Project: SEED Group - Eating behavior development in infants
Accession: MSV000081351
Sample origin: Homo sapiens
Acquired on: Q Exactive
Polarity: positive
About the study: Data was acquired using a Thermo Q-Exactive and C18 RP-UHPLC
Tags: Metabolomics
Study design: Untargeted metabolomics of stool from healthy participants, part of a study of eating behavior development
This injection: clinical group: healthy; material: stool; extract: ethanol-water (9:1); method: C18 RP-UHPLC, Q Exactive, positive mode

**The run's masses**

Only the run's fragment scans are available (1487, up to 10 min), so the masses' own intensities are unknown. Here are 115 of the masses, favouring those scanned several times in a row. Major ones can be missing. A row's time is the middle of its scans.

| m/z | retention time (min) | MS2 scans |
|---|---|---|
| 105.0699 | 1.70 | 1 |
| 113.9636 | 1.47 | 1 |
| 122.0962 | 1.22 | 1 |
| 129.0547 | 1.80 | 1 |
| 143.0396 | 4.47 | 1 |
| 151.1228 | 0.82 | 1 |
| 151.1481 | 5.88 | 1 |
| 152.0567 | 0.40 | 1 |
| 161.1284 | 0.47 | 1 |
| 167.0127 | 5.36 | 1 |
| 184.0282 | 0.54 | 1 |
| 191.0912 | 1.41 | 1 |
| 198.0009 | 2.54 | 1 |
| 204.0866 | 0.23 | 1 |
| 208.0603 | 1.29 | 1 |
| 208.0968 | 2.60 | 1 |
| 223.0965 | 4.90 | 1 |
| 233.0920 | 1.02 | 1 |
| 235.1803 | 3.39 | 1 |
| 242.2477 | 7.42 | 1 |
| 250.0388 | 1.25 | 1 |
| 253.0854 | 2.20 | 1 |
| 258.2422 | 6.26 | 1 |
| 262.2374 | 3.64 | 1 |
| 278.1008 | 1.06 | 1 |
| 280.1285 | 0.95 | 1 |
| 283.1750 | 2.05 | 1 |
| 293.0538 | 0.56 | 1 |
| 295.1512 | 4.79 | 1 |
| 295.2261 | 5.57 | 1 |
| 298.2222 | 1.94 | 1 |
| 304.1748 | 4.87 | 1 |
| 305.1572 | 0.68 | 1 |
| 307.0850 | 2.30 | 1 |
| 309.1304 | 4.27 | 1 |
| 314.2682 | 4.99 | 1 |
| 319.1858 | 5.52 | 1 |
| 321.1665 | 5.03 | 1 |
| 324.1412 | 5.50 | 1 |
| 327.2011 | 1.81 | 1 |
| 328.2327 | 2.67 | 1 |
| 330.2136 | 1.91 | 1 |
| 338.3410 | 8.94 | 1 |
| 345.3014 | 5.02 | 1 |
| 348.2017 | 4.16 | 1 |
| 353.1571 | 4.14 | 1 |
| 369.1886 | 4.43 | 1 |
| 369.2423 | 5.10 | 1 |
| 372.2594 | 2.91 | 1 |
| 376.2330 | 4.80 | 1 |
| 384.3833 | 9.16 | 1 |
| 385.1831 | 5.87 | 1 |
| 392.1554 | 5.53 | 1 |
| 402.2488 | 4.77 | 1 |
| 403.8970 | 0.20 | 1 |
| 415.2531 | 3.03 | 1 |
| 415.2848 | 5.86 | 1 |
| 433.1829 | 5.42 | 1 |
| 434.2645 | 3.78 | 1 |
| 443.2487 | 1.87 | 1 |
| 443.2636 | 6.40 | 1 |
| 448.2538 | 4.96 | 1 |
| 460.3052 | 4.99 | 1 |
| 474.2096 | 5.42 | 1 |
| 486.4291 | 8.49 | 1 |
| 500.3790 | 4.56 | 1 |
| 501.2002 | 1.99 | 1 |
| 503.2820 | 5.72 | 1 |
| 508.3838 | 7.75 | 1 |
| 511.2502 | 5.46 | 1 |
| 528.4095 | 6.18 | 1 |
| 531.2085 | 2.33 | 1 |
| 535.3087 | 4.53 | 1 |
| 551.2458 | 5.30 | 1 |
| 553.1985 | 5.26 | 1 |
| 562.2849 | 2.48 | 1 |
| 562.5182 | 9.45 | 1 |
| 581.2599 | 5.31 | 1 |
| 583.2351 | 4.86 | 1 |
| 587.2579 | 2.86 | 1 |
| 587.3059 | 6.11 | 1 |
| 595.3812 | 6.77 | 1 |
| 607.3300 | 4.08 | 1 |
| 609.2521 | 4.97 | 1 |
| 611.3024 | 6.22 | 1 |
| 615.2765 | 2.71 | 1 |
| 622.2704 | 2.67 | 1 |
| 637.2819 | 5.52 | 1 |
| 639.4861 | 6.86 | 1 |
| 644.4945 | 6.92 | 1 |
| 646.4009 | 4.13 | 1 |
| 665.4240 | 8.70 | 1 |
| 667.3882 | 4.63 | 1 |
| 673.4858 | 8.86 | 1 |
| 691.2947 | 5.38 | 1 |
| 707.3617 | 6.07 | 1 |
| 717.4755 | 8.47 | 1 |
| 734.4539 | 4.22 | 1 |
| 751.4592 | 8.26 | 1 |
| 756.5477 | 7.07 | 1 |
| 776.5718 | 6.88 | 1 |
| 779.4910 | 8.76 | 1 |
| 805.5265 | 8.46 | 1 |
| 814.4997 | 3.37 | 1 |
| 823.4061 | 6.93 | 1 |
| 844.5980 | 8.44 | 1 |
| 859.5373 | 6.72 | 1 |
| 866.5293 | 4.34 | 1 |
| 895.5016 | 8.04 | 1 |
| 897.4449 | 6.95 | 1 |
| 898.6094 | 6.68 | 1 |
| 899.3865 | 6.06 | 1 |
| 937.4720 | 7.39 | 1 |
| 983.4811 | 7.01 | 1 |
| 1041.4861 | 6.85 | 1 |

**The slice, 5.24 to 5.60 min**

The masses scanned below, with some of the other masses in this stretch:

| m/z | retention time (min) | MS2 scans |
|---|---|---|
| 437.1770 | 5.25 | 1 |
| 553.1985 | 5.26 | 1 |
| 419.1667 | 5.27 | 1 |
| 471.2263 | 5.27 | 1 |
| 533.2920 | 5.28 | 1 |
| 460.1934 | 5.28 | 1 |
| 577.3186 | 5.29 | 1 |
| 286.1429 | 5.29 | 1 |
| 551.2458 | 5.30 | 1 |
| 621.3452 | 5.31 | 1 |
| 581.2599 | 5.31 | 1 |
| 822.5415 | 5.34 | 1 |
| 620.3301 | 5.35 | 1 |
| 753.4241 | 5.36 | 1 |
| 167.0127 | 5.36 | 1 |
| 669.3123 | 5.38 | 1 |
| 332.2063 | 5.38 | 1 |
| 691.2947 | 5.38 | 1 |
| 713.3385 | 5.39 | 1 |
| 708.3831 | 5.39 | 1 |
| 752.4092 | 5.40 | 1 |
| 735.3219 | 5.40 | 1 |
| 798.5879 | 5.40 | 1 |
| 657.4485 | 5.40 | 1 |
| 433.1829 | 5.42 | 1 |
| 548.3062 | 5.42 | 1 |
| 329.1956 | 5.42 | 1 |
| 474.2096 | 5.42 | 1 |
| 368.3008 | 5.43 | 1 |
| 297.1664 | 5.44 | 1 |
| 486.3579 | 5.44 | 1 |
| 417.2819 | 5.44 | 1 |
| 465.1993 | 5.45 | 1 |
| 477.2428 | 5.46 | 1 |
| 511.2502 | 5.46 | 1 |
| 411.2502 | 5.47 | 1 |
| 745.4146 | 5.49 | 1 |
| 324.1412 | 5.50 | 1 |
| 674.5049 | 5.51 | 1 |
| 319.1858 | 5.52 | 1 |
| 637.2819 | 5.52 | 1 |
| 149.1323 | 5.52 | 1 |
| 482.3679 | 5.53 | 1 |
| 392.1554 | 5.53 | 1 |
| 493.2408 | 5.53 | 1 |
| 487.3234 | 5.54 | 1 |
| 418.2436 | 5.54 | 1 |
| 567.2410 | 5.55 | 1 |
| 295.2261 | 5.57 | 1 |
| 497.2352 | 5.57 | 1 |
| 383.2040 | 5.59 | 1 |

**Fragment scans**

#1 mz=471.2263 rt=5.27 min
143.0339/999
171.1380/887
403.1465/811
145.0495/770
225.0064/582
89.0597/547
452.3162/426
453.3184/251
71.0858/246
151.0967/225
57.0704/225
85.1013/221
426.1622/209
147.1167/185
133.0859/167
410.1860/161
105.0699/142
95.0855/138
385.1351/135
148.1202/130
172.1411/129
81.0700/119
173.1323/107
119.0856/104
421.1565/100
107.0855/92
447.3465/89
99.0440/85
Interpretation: Ion formula probably C20H39O10S+. Another ion of the same compound would help confirm this.
Assigned peaks:
- 57.0704 = C4H9+
- 71.0858 = C5H11+
- 81.0700 = C6H9+
- 85.1013 = C6H13+
- 89.0597 = C4H9O2+
- 95.0855 = C7H11+
- 99.0440 = C5H7O2+
- 105.0699 = C8H9+
- 107.0855 = C8H11+
- 119.0856 = C9H11+
- 143.0339 = C6H7O4+
- 145.0495 = C6H9O4+
- 147.1167 = C11H15+
- 151.0967 = C6H15O4+
- 171.1380 = C10H19O2+
- 173.1323 = C13H17+
- 225.0064 = C6H9O7S+

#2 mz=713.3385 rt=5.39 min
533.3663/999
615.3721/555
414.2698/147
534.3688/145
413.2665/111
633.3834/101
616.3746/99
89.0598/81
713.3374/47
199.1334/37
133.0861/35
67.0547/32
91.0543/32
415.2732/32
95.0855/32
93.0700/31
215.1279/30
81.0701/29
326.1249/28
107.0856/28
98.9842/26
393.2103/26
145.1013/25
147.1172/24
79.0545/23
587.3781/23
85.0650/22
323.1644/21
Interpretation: Losses from the precursor: SO3 to 633.3834. Small ions: 89.0598 C4H9O2+. Formula: undetermined. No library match.

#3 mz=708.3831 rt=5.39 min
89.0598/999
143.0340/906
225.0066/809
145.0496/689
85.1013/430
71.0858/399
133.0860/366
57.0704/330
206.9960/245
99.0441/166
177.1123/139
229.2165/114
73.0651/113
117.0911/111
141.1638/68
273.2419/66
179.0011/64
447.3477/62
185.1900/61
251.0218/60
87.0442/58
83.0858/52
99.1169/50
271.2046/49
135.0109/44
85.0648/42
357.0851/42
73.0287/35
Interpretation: Small ions: 141.1638 C10H21+, 89.0598 C4H9O2+, 87.0442 C4H7O2+, 85.1013 C6H13+, 83.0858 C6H11+, 73.0651 C4H9O+, 71.0858 C5H11+, 57.0704 C4H9+. Commonly read as 89.0598 (polyethylene glycol unit), though other structures fit. Formula: undetermined. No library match.

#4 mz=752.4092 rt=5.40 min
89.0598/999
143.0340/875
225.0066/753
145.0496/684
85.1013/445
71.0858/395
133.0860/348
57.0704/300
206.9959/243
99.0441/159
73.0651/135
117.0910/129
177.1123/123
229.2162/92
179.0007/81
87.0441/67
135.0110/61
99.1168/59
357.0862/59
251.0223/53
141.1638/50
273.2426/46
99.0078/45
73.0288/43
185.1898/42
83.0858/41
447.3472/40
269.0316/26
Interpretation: Small ions: 99.1168 C7H15+, 89.0598 C4H9O2+, 87.0441 C4H7O2+, 85.1013 C6H13+, 73.0651 C4H9O+, 71.0858 C5H11+, 57.0704 C4H9+. Commonly read as 89.0598 (polyethylene glycol unit), though other structures fit. Formula: undetermined. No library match.

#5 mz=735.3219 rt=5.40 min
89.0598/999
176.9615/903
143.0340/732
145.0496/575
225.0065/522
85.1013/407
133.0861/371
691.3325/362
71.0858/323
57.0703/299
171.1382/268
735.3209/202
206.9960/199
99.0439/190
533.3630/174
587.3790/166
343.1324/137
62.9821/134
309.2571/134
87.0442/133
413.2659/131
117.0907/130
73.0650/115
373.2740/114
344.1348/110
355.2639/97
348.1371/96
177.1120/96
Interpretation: The ion is best explained as C28H56N4O14PS+.
Assigned peaks:
- 57.0703 = C4H9+
- 71.0858 = C5H11+
- 73.0650 = C4H9O+
- 85.1013 = C6H13+
- 87.0442 = C4H7O2+
- 89.0598 = C4H9O2+
- 99.0439 = C5H7O2+
- 117.0907 = C6H13O2+
- 143.0340 = C6H7O4+
- 145.0496 = C6H9O4+
- 171.1382 = C10H19O2+
- 176.9615 = CH6O6PS+
- 177.1120 = C8H17O4+
- 587.3790 = C25H56N4O9P+ (C3O5S lost)
- 691.3325 = C27H56N4O12PS+ (CO2 lost)
- 735.3209 = C28H56N4O14PS+ precursor

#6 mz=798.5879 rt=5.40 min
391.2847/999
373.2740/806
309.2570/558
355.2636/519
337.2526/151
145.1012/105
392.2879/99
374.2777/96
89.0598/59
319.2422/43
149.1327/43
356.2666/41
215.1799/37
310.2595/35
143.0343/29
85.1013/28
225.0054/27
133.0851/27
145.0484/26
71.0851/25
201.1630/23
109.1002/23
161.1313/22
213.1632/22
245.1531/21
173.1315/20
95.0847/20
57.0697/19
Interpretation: Likely 12-Ketolithocholic acid, CC(CCC(=O)O)C1CCC2C3CCC4CC(O)CCC4(C)C3CC(=O)C12C or a close isomer (C24H38O4, [2M+NH4]+). Class: Steroids and steroid derivatives. Another ion of the same compound would help confirm this.
Assigned peaks:
- 145.1012 = C11H13+
- 149.1327 = C11H17+
- 309.2570 = C23H33+
- 319.2422 = C24H31+
- 337.2526 = C24H33O+
- 355.2636 = C24H35O2+
- 373.2740 = C24H37O3+
- 391.2847 = C24H39O4+

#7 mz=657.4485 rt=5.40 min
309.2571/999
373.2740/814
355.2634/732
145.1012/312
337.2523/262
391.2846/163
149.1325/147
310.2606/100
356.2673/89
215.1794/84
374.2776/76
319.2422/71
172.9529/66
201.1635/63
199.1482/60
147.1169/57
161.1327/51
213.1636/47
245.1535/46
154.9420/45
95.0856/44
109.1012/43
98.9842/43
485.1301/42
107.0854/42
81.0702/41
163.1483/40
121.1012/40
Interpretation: Small ions: 161.1327 C12H17+, 149.1325 C11H17+, 147.1169 C11H15+, 145.1012 C11H13+. Formula: undetermined. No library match.

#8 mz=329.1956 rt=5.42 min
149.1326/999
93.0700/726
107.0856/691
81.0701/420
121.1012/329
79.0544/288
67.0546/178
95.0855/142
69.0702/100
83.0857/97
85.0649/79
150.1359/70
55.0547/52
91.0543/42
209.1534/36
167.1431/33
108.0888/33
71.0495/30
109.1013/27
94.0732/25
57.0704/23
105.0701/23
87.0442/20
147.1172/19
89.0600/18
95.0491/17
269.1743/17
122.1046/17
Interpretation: Ion C17H29O6+, likely [M+H]+ of C17H28O6; structure open.
Assigned peaks:
- 55.0547 = C4H7+
- 67.0546 = C5H7+
- 69.0702 = C5H9+
- 79.0544 = C6H7+
- 81.0701 = C6H9+
- 83.0857 = C6H11+
- 85.0649 = C5H9O+
- 91.0543 = C7H7+
- 93.0700 = C7H9+
- 95.0855 = C7H11+
- 107.0856 = C8H11+
- 121.1012 = C9H13+
- 149.1326 = C11H17+ (C6H12O6 lost)

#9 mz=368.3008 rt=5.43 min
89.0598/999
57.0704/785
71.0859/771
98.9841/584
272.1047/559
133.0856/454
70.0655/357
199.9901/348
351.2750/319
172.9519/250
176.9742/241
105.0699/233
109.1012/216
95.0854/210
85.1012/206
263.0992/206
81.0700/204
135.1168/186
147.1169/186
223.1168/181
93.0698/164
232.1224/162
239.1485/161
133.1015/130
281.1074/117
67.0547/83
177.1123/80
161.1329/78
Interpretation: Ion formula probably C18H42NO6+.
Assigned peaks:
- 57.0704 = C4H9+
- 67.0547 = C5H7+
- 71.0859 = C5H11+
- 81.0700 = C6H9+
- 85.1012 = C6H13+
- 89.0598 = C4H9O2+
- 93.0698 = C7H9+
- 95.0854 = C7H11+
- 105.0699 = C8H9+
- 109.1012 = C8H13+
- 135.1168 = C10H15+
- 147.1169 = C11H15+
- 161.1329 = C12H17+
- 177.1123 = C8H17O4+
- 239.1485 = C10H23O6+ (C8H19N lost)
- 351.2750 = C18H39O6+ (NH3 lost)

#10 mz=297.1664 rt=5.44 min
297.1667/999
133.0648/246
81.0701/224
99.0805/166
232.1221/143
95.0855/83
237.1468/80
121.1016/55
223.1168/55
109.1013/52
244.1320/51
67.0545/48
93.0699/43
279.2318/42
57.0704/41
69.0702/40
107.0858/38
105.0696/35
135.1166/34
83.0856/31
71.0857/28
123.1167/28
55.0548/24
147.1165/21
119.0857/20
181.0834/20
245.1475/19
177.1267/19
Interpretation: Composition C14H26NaO5+; not identified further. Another ion of the same compound would help confirm this.
Assigned peaks:
- 55.0548 = C4H7+
- 57.0704 = C4H9+
- 67.0545 = C5H7+
- 69.0702 = C5H9+
- 71.0857 = C5H11+
- 81.0701 = C6H9+
- 83.0856 = C6H11+
- 93.0699 = C7H9+
- 95.0855 = C7H11+
- 99.0805 = C6H11O+ (C8H15NaO4 lost)
- 105.0696 = C8H9+
- 107.0858 = C8H11+
- 109.1013 = C8H13+ (C6H13NaO5 lost)
- 119.0857 = C9H11+
- 121.1016 = C9H13+
- 123.1167 = C9H15+ (C5H11NaO5 lost)
- 133.0648 = C9H9O+
- 135.1166 = C10H15+
- 147.1165 = C11H15+
- 177.1267 = C12H17O+
- 181.0834 = C8H14NaO3+ (C6H12O2 lost)
- 237.1468 = C12H22NaO3+ (C2H4O2 lost)
- 297.1667 = C14H26NaO5+ precursor

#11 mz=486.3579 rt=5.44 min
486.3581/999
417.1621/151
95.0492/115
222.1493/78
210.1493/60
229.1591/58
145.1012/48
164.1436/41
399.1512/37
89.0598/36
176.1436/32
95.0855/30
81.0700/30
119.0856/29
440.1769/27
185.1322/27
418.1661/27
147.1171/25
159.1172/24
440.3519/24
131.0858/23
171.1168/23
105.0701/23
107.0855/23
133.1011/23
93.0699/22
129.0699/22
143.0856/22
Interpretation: Ion formula probably C30H48NO4+.
Assigned peaks:
- 81.0700 = C6H9+
- 93.0699 = C7H9+
- 95.0492 = C6H7O+
- 95.0855 = C7H11+
- 105.0701 = C8H9+
- 107.0855 = C8H11+
- 119.0856 = C9H11+
- 129.0699 = C10H9+
- 131.0858 = C10H11+
- 143.0856 = C11H11+
- 145.1012 = C11H13+
- 147.1171 = C11H15+
- 159.1172 = C12H15+
- 164.1436 = C11H18N+
- 171.1168 = C13H15+
- 176.1436 = C12H18N+
- 185.1322 = C14H17+
- 210.1493 = C12H20NO2+
- 222.1493 = C13H20NO2+
- 229.1591 = C16H21O+
- 440.3519 = C29H46NO2+ (CH2O2 lost)
- 486.3581 = C30H48NO4+ precursor
Possible structures for C30H47NO4 [M+H]+ (probability):
- 0.13 CC(C)C1CCC2(C)C3CCC45CCCC4C2(CCC2C4(C)CCC(O)C2(C)C(=O)O4)C1N5C3O
- 0.87 other

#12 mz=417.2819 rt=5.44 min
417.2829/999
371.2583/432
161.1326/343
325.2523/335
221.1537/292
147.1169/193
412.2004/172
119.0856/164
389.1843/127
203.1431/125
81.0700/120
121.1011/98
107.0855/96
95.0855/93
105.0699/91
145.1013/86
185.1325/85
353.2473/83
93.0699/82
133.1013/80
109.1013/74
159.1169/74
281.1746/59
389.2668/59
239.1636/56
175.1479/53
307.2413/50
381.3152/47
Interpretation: Ion formula probably C20H42NaO7+. Another ion of the same compound would help confirm this.
Assigned peaks:
- 81.0700 = C6H9+
- 93.0699 = C7H9+
- 95.0855 = C7H11+
- 105.0699 = C8H9+
- 107.0855 = C8H11+
- 109.1013 = C8H13+
- 119.0856 = C9H11+
- 121.1011 = C9H13+
- 145.1013 = C11H13+
- 147.1169 = C11H15+
- 159.1169 = C12H15+
- 161.1326 = C12H17+
- 175.1479 = C13H19+
- 185.1325 = C14H17+
- 203.1431 = C14H19O+
- 221.1537 = C14H21O2+
- 417.2829 = C20H42NaO7+ precursor

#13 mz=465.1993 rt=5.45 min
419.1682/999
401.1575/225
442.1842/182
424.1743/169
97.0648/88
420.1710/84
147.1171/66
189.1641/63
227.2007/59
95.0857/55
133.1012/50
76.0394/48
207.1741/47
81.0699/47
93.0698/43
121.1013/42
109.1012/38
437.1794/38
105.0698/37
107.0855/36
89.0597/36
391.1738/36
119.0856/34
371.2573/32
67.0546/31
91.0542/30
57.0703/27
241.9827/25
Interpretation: Small ions: 147.1171 C11H15+, 95.0857 C7H11+. Formula: undetermined. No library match.

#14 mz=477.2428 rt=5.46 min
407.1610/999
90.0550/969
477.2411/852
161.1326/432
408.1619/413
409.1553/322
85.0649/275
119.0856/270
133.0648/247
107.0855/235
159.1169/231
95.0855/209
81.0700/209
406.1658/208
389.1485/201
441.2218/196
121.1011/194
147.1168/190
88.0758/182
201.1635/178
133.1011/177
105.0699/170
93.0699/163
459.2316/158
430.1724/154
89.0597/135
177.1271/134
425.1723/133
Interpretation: Losses from the precursor: H2O to 459.2316, 2 H2O to 441.2218. Small ions: 161.1326 C12H17+, 159.1169 C12H15+, 147.1168 C11H15+, 121.1011 C9H13+, 119.0856 C9H11+, 107.0855 C8H11+, 105.0699 C8H9+, 95.0855 C7H11+, 93.0699 C7H9+, 90.0550 C3H8NO2+, 89.0597 C4H9O2+, 88.0758 C4H10NO+, 85.0649 C5H9O+, 81.0700 C6H9+. Candidate ion formulas, none certain: C25H37N2O5S+ 0.11. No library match.

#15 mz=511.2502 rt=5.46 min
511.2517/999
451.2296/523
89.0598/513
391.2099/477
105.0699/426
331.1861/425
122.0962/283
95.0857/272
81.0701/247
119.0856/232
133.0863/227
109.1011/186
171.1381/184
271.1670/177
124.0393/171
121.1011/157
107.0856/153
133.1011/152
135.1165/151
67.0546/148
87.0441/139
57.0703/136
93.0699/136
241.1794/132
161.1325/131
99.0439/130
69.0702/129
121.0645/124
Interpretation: Losses from the precursor: C2H4O2 to 451.2296, C6H12O6 to 331.1861. Small ions: 161.1325 C12H17+, 135.1165 C10H15+, 122.0962 C8H12N+, 121.1011 C9H13+, 119.0856 C9H11+, 109.1011 C8H13+, 107.0856 C8H11+, 105.0699 C8H9+, 95.0857 C7H11+, 93.0699 C7H9+, 89.0598 C4H9O2+, 87.0441 C4H7O2+, 81.0701 C6H9+, 69.0702 C5H9+, 67.0546 C5H7+, 57.0703 C4H9+. Commonly read as 89.0598 (polyethylene glycol unit), though other structures fit. Formula: undetermined. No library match.

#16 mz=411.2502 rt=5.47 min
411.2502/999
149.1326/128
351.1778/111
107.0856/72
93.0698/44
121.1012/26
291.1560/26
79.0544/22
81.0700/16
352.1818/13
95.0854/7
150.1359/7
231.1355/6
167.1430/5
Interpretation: Ion formula probably C24H36NaO4+.
Assigned peaks:
- 79.0544 = C6H7+
- 81.0700 = C6H9+
- 93.0698 = C7H9+
- 95.0854 = C7H11+
- 107.0856 = C8H11+
- 121.1012 = C9H13+
- 149.1326 = C11H17+
- 167.1430 = C11H19O+
- 231.1355 = C13H20NaO2+ (C11H16O2 lost)
- 291.1560 = C15H24NaO4+ (C9H12 lost)
- 411.2502 = C24H36NaO4+ precursor

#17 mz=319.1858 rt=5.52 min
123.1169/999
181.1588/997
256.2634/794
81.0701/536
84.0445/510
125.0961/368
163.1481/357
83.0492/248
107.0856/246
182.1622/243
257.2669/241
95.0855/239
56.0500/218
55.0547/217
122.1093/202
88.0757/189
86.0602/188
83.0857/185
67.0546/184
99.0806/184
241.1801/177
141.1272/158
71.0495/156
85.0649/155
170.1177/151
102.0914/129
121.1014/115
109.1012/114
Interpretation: Ion C14H27N2O6+, likely [M+NH4]+ of C14H23NO6; structure open. Class: Fatty Acyls. Another ion of the same compound would help confirm this.
Assigned peaks:
- 55.0547 = C4H7+
- 56.0500 = C3H6N+
- 67.0546 = C5H7+
- 71.0495 = C4H7O+
- 81.0701 = C6H9+
- 83.0492 = C5H7O+
- 83.0857 = C6H11+
- 84.0445 = C4H6NO+
- 85.0649 = C5H9O+
- 86.0602 = C4H8NO+
- 88.0757 = C4H10NO+
- 95.0855 = C7H11+
- 99.0806 = C6H11O+
- 102.0914 = C5H12NO+
- 107.0856 = C8H11+
- 109.1012 = C8H13+
- 121.1014 = C9H13+ (C5H14N2O6 lost)
- 123.1169 = C9H15+ (C5H12N2O6 lost)
- 125.0961 = C8H13O+ (C6H14N2O5 lost)
- 141.1272 = C9H17O+ (C5H10N2O5 lost)
- 163.1481 = C12H19+ (C2H8N2O6 lost)
- 170.1177 = C9H16NO2+ (C5H11NO4 lost)
- 181.1588 = C12H21O+ (C2H6N2O5 lost)

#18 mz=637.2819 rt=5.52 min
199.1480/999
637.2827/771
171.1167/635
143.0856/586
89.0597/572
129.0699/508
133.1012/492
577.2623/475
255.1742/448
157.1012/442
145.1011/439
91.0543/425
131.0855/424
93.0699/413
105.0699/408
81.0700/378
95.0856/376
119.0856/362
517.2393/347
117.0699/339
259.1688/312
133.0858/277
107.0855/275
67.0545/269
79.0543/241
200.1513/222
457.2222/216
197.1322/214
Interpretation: Ion formula probably C30H46NaO13+.
Assigned peaks:
- 67.0545 = C5H7+
- 79.0543 = C6H7+
- 81.0700 = C6H9+
- 89.0597 = C4H9O2+
- 91.0543 = C7H7+
- 93.0699 = C7H9+
- 95.0856 = C7H11+
- 105.0699 = C8H9+
- 107.0855 = C8H11+
- 117.0699 = C9H9+
- 119.0856 = C9H11+
- 129.0699 = C10H9+
- 131.0855 = C10H11+
- 143.0856 = C11H11+
- 145.1011 = C11H13+
- 157.1012 = C12H13+
- 171.1167 = C13H15+
- 197.1322 = C15H17+
- 199.1480 = C15H19+
- 255.1742 = C18H23O+
- 259.1688 = C17H23O2+
- 457.2222 = C24H34NaO7+ (C6H12O6 lost)
- 517.2393 = C26H38NaO9+ (C4H8O4 lost)
- 577.2623 = C28H42NaO11+ (C2H4O2 lost)
- 637.2827 = C30H46NaO13+ precursor

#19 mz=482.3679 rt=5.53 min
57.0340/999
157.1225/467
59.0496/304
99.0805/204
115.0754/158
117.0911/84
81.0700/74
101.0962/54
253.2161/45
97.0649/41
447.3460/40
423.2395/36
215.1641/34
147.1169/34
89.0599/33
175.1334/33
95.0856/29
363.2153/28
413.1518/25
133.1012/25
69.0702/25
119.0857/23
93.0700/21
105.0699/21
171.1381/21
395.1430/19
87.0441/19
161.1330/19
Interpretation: Ion C24H52NO8+, likely [M+NH4]+ of C24H48O8; structure open.
Assigned peaks:
- 57.0340 = C3H5O+
- 59.0496 = C3H7O+
- 81.0700 = C6H9+
- 97.0649 = C6H9O+
- 99.0805 = C6H11O+
- 101.0962 = C6H13O+
- 115.0754 = C6H11O2+
- 117.0911 = C6H13O2+
- 157.1225 = C9H17O2+
- 253.2161 = C16H29O2+
Possible structures for C24H48O8 [M+NH4]+ (probability):
- 0.10 C=CCOCC(C)OCC(C)OCC(C)OCC(C)OCC(C)OCC(C)OCC(C)O (in silico)
- 0.08 1,5,9,13,17,21,25,29-octaoxacyclodotriacontane, C1COCCCOCCCOCCCOCCCOCCCOCCCOCCCOC1
- 0.82 other

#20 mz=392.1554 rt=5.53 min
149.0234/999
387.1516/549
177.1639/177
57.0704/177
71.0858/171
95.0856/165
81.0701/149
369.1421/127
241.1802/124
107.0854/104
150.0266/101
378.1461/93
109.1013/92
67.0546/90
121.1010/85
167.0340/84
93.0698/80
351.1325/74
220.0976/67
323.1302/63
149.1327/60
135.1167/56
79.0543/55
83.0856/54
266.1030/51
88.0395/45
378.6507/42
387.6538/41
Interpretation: Small ions: 149.1327 C11H17+, 135.1167 C10H15+, 121.1010 C9H13+, 109.1013 C8H13+, 107.0854 C8H11+, 95.0856 C7H11+, 93.0698 C7H9+, 83.0856 C6H11+, 81.0701 C6H9+, 79.0543 C6H7+, 71.0858 C5H11+, 67.0546 C5H7+, 57.0704 C4H9+. Formula: undetermined. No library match.

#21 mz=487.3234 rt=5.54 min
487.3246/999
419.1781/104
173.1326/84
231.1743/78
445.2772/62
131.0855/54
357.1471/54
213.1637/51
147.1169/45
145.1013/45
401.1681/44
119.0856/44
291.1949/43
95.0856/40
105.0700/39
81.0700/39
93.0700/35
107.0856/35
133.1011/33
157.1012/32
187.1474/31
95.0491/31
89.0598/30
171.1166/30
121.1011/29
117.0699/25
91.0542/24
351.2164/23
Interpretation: Comes out with scan 19, and the two masses fit one molecule, C24H48O8, as [M+NH4]+ there and [M+Na]+ here. So this ion is probably C24H48NaO8+.
Assigned peaks:
- 81.0700 = C6H9+
- 89.0598 = C4H9O2+
- 91.0542 = C7H7+
- 93.0700 = C7H9+
- 95.0491 = C6H7O+
- 95.0856 = C7H11+
- 105.0700 = C8H9+
- 107.0856 = C8H11+
- 117.0699 = C9H9+
- 119.0856 = C9H11+
- 121.1011 = C9H13+
- 131.0855 = C10H11+
- 145.1013 = C11H13+
- 147.1169 = C11H15+
- 157.1012 = C12H13+
- 171.1166 = C13H15+
- 173.1326 = C13H17+
- 187.1474 = C14H19+
- 213.1637 = C16H21+
- 231.1743 = C16H23O+
- 445.2772 = C21H42NaO8+ (C3H6 lost)
- 487.3246 = C24H48NaO8+ precursor

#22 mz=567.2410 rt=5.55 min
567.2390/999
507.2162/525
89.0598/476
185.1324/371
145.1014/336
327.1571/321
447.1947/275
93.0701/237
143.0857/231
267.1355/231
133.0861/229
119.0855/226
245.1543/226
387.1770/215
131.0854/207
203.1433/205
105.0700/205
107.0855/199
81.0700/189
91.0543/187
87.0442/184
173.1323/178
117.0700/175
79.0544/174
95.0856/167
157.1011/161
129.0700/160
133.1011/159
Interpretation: Ion formula probably C26H40NaO12+.
Assigned peaks:
- 79.0544 = C6H7+
- 81.0700 = C6H9+
- 87.0442 = C4H7O2+
- 89.0598 = C4H9O2+
- 91.0543 = C7H7+
- 93.0701 = C7H9+
- 95.0856 = C7H11+
- 105.0700 = C8H9+
- 107.0855 = C8H11+
- 117.0700 = C9H9+
- 119.0855 = C9H11+
- 129.0700 = C10H9+
- 131.0854 = C10H11+
- 143.0857 = C11H11+
- 145.1014 = C11H13+
- 157.1011 = C12H13+
- 173.1323 = C13H17+
- 185.1324 = C14H17+
- 203.1433 = C14H19O+
- 245.1543 = C16H21O2+
- 267.1355 = C16H20NaO2+
- 327.1571 = C18H24NaO4+
- 387.1770 = C20H28NaO6+ (C6H12O6 lost)
- 567.2390 = C26H40NaO12+ precursor

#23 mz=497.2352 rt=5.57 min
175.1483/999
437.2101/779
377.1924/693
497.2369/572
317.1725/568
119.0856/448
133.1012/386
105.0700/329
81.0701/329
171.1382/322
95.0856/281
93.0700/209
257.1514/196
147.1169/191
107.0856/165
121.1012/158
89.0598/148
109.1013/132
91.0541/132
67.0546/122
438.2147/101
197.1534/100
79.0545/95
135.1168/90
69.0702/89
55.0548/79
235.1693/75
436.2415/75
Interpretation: Losses from the precursor: C6H12O6 to 317.1725. Small ions: 171.1382 C10H19O2+, 147.1169 C11H15+, 135.1168 C10H15+, 121.1012 C9H13+, 119.0856 C9H11+, 109.1013 C8H13+, 107.0856 C8H11+, 105.0700 C8H9+, 95.0856 C7H11+, 93.0700 C7H9+, 91.0541 C7H7+, 89.0598 C4H9O2+, 81.0701 C6H9+, 79.0545 C6H7+, 69.0702 C5H9+, 67.0546 C5H7+, 55.0548 C4H7+. Formula: undetermined. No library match.

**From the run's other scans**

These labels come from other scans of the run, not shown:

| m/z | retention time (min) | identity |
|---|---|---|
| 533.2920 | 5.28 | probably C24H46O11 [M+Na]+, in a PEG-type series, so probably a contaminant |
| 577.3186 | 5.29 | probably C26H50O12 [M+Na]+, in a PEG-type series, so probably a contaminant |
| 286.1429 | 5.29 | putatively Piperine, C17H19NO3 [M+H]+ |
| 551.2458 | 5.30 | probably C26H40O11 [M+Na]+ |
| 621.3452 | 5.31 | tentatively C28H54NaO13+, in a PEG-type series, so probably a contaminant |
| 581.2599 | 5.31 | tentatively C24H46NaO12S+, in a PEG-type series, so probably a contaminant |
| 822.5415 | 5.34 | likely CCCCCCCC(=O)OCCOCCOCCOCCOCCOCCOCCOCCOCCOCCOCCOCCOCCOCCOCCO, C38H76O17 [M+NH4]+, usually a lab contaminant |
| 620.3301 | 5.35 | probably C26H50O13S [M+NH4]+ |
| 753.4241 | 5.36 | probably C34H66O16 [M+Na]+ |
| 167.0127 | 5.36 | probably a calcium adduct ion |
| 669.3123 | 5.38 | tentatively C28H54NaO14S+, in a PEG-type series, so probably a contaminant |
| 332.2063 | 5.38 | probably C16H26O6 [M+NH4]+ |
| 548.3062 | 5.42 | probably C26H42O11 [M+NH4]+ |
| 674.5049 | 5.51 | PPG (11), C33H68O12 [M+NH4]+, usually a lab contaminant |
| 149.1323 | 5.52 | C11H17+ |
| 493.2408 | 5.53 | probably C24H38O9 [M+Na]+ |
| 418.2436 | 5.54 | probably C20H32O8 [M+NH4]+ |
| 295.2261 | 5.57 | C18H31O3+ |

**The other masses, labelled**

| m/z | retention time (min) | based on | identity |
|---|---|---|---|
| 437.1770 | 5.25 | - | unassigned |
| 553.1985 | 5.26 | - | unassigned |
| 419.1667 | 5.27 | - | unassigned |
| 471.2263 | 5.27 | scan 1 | tentatively C20H39O10S+ |
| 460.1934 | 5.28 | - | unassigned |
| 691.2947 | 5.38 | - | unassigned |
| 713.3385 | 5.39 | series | probably a PEG-type polymer or detergent, in a series 44.026 Da apart in neutral mass |
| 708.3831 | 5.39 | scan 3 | unassigned |
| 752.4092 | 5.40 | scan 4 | unassigned |
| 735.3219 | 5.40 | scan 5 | C28H56N4O14PS+ |
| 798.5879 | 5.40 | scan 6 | likely 12-Ketolithocholic acid or an isomer, C24H38O4 [2M+NH4]+ |
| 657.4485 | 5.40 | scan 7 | unassigned |
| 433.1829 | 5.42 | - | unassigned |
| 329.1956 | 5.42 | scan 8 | probably C17H28O6 [M+H]+ |
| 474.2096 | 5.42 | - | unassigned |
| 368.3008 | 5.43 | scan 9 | tentatively C18H42NO6+ |
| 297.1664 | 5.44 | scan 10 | probably C14H26NaO5+ |
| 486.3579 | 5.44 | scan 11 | tentatively C30H48NO4+ |
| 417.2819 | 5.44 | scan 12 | tentatively C20H42NaO7+ |
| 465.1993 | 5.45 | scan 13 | unassigned |
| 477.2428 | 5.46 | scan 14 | unassigned |
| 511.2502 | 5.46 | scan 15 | unassigned |
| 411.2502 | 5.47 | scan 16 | tentatively C24H36NaO4+ |
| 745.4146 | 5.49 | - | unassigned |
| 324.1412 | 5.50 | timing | probably [M+Na]+ of the molecule that gives 319.1858 (C14H23NO6) |
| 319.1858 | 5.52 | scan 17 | probably C14H23NO6 [M+NH4]+ |
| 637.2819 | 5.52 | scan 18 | tentatively C30H46NaO13+ |
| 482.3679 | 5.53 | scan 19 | probably C24H48O8 [M+NH4]+ |
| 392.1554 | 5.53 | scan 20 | unassigned |
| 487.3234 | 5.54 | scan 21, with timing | probably [M+Na]+ of the molecule that gives 482.3679 (C24H48O8) |
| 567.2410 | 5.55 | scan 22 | tentatively C26H40NaO12+ |
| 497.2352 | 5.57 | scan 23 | unassigned |
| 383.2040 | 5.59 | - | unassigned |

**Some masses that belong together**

- At 5.52 min, 2 masses probably come from one molecule, C14H23NO6: 319.1858 [M+NH4]+ and 324.1412 [M+Na]+.
- At 5.53 min, 2 masses probably come from one molecule, C24H48O8: 482.3679 [M+NH4]+ and 487.3234 [M+Na]+.